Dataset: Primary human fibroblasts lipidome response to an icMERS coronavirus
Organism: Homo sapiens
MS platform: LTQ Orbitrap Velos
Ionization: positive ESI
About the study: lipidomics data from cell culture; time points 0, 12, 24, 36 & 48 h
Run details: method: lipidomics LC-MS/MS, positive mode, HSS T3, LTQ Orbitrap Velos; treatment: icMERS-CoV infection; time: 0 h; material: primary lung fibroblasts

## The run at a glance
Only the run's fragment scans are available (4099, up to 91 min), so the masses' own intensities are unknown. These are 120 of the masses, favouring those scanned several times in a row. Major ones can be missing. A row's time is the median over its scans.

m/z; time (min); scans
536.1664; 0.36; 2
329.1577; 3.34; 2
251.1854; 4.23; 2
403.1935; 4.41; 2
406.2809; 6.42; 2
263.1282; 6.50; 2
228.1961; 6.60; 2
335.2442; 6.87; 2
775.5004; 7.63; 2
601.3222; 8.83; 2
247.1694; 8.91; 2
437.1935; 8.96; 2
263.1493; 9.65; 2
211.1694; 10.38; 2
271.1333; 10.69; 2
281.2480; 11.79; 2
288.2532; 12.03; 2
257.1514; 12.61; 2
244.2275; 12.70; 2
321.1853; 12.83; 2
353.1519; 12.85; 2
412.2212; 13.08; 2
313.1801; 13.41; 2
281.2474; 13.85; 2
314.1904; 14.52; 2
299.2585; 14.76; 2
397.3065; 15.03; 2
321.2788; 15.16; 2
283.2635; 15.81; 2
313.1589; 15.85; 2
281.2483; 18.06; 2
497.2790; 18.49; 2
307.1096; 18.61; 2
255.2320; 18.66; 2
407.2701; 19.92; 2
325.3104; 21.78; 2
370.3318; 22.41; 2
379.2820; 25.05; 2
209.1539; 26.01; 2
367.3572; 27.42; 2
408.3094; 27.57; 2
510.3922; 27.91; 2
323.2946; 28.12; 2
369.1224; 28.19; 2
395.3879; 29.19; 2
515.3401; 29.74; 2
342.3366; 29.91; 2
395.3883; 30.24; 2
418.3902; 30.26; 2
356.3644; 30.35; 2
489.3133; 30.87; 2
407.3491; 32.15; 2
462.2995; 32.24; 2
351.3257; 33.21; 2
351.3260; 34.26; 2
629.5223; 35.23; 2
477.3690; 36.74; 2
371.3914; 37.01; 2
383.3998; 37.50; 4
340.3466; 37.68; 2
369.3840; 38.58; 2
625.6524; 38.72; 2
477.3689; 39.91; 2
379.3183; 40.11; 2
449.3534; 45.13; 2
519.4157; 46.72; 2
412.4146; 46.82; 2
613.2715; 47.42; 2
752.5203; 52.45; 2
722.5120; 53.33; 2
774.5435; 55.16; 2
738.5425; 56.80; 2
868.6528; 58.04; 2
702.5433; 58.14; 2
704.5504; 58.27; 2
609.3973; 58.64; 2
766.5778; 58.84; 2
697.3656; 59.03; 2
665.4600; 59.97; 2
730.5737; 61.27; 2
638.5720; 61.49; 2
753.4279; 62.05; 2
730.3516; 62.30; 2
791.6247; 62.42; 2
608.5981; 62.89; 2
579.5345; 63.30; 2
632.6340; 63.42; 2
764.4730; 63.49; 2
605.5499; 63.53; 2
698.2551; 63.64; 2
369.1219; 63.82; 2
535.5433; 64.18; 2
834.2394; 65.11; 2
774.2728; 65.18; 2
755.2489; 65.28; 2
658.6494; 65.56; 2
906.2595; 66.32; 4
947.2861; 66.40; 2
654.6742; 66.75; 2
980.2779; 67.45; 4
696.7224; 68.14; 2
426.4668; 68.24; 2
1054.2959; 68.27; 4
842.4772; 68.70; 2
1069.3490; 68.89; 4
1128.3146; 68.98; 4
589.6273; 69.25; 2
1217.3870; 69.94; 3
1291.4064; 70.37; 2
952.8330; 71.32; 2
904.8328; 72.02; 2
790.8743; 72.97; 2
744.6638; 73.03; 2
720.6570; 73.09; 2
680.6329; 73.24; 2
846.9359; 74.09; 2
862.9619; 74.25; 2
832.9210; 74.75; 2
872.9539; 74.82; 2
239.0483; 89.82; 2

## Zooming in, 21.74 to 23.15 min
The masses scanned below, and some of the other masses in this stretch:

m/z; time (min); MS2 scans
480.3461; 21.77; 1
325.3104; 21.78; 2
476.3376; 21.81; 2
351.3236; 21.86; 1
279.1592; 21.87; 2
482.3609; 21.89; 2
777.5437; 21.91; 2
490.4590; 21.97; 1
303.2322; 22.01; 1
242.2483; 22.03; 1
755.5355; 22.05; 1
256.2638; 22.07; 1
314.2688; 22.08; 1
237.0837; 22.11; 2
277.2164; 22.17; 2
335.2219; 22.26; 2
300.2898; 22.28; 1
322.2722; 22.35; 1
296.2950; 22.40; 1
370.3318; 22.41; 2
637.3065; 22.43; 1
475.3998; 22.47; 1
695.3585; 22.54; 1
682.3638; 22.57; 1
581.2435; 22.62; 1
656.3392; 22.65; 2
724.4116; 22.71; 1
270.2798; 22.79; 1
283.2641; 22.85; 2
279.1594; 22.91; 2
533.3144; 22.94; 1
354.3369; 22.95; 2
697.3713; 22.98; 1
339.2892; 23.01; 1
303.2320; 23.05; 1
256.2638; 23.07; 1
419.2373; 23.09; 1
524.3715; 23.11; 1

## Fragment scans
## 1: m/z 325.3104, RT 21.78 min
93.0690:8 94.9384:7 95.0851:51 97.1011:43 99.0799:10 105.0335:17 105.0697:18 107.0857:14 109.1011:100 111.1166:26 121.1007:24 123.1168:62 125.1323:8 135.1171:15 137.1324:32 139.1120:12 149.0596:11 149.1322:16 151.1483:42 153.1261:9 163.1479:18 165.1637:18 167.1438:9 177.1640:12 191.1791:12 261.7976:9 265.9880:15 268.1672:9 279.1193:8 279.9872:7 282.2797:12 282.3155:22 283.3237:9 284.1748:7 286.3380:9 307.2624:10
C21H41O2+; most likely C21H40O2 as [M+H]+. No structure assigned.
Peak assignments:
- 93.0690 C7H9+
- 95.0851 C7H11+
- 97.1011 C7H13+
- 99.0799 C6H11O+
- 105.0697 C8H9+
- 107.0857 C8H11+
- 109.1011 C8H13+
- 111.1166 C8H15+
- 121.1007 C9H13+
- 123.1168 C9H15+
- 125.1323 C9H17+
- 135.1171 C10H15+
- 137.1324 C10H17+
- 139.1120 C9H15O+
- 149.1322 C11H17+
- 151.1483 C11H19+
- 163.1479 C12H19+
- 165.1637 C12H21+
- 167.1438 C11H19O+
- 177.1640 C13H21+

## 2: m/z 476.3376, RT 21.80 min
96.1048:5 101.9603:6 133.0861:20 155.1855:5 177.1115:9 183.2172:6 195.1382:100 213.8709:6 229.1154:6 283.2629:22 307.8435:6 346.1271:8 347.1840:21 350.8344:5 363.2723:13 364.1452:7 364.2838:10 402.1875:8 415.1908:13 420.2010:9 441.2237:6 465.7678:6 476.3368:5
Ion formula probably C28H46NO5+. This scan alone may not settle the call.
Peak assignments:
- 195.1382 C12H19O2+
- 283.2629 C18H35O2+
- 347.1840 C20H27O5+
- 364.2838 C22H38NO3+
- 476.3368 C28H46NO5+ (precursor)

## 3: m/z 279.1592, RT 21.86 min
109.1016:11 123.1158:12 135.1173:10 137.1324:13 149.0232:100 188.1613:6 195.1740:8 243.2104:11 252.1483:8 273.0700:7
C16H23O4+; most likely C16H22O4 as [M+H]+. No structure assigned.
Peak assignments:
- 109.1016 C8H13+
- 135.1173 C10H15+
- 137.1324 C10H17+
- 149.0232 C8H5O3+
- 195.1740 C13H23O+ loss of C3O3

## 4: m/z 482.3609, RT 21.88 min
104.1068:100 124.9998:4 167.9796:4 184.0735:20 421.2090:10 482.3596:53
Probably LPC O-16:0, C24H52NO6P, as [M+H]+.
Peak assignments:
- 104.1068 C5H14NO+
- 124.9998 C2H6O4P+
- 184.0735 C5H15NO4P+
- 482.3596 C24H53NO6P+ (precursor)

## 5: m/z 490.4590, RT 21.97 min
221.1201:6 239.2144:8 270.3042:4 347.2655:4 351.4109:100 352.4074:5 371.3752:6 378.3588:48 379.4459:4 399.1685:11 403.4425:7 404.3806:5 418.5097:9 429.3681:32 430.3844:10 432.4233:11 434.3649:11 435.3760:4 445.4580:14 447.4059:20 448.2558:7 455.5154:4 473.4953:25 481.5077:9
Ion formula probably C28H56N7+. This scan alone may not settle the call. Much of the strong signal is not assigned to this ion.

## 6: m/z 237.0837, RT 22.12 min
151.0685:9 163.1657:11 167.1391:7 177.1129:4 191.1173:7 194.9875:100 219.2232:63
Reads as inorganic or metal-containing ion. This scan alone may not settle the call.

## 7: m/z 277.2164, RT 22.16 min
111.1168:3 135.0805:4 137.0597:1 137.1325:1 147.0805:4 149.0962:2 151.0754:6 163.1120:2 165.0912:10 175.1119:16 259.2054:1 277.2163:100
Composition C18H29O2+; not identified further.
Peak assignments:
- 111.1168 C8H15+
- 135.0805 C9H11O+
- 137.0597 C8H9O2+
- 137.1325 C10H17+
- 147.0805 C10H11O+
- 149.0962 C10H13O+
- 151.0754 C9H11O2+
- 163.1120 C11H15O+
- 165.0912 C10H13O2+
- 175.1119 C12H15O+
- 259.2054 C18H27O+ loss of H2O
- 277.2163 C18H29O2+ (precursor)

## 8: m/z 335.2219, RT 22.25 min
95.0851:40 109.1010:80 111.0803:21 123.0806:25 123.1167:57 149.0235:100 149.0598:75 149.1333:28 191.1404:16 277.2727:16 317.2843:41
C20H31O4+; most likely C20H30O4 as [M+H]+. No structure assigned.
Peak assignments:
- 95.0851 C7H11+
- 109.1010 C8H13+
- 111.0803 C7H11O+
- 123.0806 C8H11O+
- 123.1167 C9H15+
- 149.0235 C8H5O3+
- 149.0598 C9H9O2+
- 149.1333 C11H17+

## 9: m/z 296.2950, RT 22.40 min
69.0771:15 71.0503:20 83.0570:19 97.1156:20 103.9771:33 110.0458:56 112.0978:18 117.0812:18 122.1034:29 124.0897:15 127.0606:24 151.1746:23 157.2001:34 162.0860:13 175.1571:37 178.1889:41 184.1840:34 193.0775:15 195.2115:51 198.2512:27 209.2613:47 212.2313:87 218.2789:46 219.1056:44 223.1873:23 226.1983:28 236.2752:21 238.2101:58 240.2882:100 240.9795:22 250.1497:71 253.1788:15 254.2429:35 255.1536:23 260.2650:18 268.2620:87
Ion formula probably C19H38NO+. Much of the strong signal is not assigned to this ion.

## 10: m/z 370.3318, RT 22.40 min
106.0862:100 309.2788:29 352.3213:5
Probably FA 18:1 amide of diethanolamine, C22H43NO3, as [M+H]+.
Peak assignments:
- 106.0862 C4H12NO2+
- 309.2788 C20H37O2+ loss of C2H7NO
- 352.3213 C22H42NO2+ loss of H2O

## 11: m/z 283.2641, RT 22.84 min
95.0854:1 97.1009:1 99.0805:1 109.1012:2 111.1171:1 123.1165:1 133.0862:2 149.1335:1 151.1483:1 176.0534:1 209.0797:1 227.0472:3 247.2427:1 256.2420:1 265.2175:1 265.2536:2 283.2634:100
Ion formula probably C18H35O2+.
Peak assignments:
- 95.0854 C7H11+
- 97.1009 C7H13+
- 99.0805 C6H11O+
- 109.1012 C8H13+
- 111.1171 C8H15+
- 123.1165 C9H15+
- 151.1483 C11H19+
- 247.2427 C18H31+ loss of 2 H2O
- 265.2536 C18H33O+ loss of H2O
- 283.2634 C18H35O2+ (precursor)

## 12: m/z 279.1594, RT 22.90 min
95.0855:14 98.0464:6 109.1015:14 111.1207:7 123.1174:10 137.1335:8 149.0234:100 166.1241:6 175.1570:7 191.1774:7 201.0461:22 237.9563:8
C16H23O4+; most likely C16H22O4 as [M+H]+. No structure assigned. Likely class: Benzene and substituted derivatives. This scan alone may not settle the call.
Peak assignments:
- 95.0855 C7H11+
- 109.1015 C8H13+
- 123.1174 C9H15+
- 137.1335 C10H17+
- 149.0234 C8H5O3+

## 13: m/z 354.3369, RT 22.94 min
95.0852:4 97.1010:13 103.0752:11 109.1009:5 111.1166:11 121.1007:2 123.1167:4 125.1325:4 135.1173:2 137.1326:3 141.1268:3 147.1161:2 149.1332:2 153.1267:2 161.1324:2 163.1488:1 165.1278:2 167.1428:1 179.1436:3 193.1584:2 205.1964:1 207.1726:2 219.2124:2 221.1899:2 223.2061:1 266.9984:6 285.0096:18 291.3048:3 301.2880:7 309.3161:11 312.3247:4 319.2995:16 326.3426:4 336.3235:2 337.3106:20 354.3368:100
Composition C22H44NO2+; not identified further.
Peak assignments:
- 95.0852 C7H11+
- 97.1010 C7H13+
- 103.0752 C5H11O2+
- 109.1009 C8H13+
- 111.1166 C8H15+
- 121.1007 C9H13+
- 123.1167 C9H15+
- 125.1325 C9H17+
- 135.1173 C10H15+
- 137.1326 C10H17+
- 141.1268 C9H17O+
- 147.1161 C11H15+
- 149.1332 C11H17+
- 153.1267 C10H17O+
- 161.1324 C12H17+
- 163.1488 C12H19+
- 165.1278 C11H17O+
- 167.1428 C11H19O+
- 179.1436 C12H19O+
- 193.1584 C13H21O+
- 223.2061 C15H27O+
- 291.3048 C21H39+ loss of CH5NO2
- 301.2880 C22H37+ loss of 2 H2O + NH3
- 309.3161 C21H41O+ loss of CH3NO
- 312.3247 C20H42NO+ loss of C2H2O
- 319.2995 C22H39O+ loss of H2O + NH3
- 326.3426 C21H44NO+ loss of CO
- 337.3106 C22H41O2+ loss of NH3
- 354.3368 C22H44NO2+ (precursor)

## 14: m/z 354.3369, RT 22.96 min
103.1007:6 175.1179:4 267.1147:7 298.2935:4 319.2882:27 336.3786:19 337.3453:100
Composition C22H44NO2+; not identified further. This scan alone may not settle the call. Much of the strong signal is not assigned to this ion.

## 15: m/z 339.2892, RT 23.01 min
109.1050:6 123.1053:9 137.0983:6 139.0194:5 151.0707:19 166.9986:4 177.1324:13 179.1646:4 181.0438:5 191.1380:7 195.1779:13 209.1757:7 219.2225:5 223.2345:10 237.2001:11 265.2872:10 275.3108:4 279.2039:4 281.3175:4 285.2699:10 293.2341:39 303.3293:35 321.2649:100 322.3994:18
Composition C21H39O3+; not identified further. This scan alone may not settle the call. Much of the strong signal is not assigned to this ion.

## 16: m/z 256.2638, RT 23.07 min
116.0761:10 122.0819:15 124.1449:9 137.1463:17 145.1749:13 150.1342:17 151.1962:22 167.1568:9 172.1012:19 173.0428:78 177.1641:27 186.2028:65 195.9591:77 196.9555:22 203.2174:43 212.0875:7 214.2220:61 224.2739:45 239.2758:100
Ion formula probably C16H34NO+. This scan alone may not settle the call. Much of the strong signal is not assigned to this ion.

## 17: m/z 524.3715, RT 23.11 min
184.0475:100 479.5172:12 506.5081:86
Composition C26H55NO7P+; not identified further. This scan alone may not settle the call. Much of the strong signal is not assigned to this ion.

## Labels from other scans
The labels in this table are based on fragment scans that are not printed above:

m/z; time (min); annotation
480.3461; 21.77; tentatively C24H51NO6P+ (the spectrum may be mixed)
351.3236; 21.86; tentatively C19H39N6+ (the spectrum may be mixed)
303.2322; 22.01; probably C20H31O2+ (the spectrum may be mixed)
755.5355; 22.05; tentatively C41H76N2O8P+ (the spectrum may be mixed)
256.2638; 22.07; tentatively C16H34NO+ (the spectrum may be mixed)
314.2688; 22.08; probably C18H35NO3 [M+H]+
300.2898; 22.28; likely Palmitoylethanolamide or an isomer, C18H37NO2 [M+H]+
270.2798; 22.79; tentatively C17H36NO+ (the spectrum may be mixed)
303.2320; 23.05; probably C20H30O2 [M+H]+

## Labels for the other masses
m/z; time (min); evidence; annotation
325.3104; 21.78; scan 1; probably C21H40O2 [M+H]+
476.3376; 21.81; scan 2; tentatively C28H46NO5+
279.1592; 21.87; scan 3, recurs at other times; probably C16H22O4 [M+H]+ (perhaps background, or a peak's tail)
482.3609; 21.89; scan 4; likely LPC O-16:0, C24H52NO6P [M+H]+
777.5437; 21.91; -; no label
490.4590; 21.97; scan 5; tentatively C28H56N7+ (the spectrum may be mixed)
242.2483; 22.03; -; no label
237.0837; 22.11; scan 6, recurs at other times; probably an inorganic or metal-containing ion (perhaps background, or a peak's tail)
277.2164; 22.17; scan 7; C18H29O2+
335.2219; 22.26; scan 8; probably C20H30O4 [M+H]+
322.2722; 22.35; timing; probably [M+Na]+ of the molecule that gives 300.2898 (likely Palmitoylethanolamide or an isomer)
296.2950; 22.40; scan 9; tentatively C19H38NO+ (the spectrum may be mixed)
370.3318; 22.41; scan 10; likely FA 18:1 amide of diethanolamine, C22H43NO3 [M+H]+, usually a lab contaminant
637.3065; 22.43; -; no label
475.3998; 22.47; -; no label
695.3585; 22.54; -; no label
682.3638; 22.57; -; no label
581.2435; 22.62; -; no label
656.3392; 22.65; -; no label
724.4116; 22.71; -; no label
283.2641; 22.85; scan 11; tentatively C18H35O2+
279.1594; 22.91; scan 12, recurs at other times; probably C16H22O4 [M+H]+ (perhaps background, or a peak's tail)
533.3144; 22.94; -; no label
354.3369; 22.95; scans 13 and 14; C22H44NO2+
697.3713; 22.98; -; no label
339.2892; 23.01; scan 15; probably C21H39O3+ (the spectrum may be mixed)
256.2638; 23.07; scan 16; tentatively C16H34NO+ (the spectrum may be mixed)
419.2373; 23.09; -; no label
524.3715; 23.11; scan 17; probably C26H55NO7P+ (the spectrum may be mixed)

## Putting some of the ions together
- At 22.28 min, 2 masses probably come from one molecule, likely Palmitoylethanolamide or an isomer (C18H37NO2): 300.2898 [M+H]+ and 322.2722 [M+Na]+.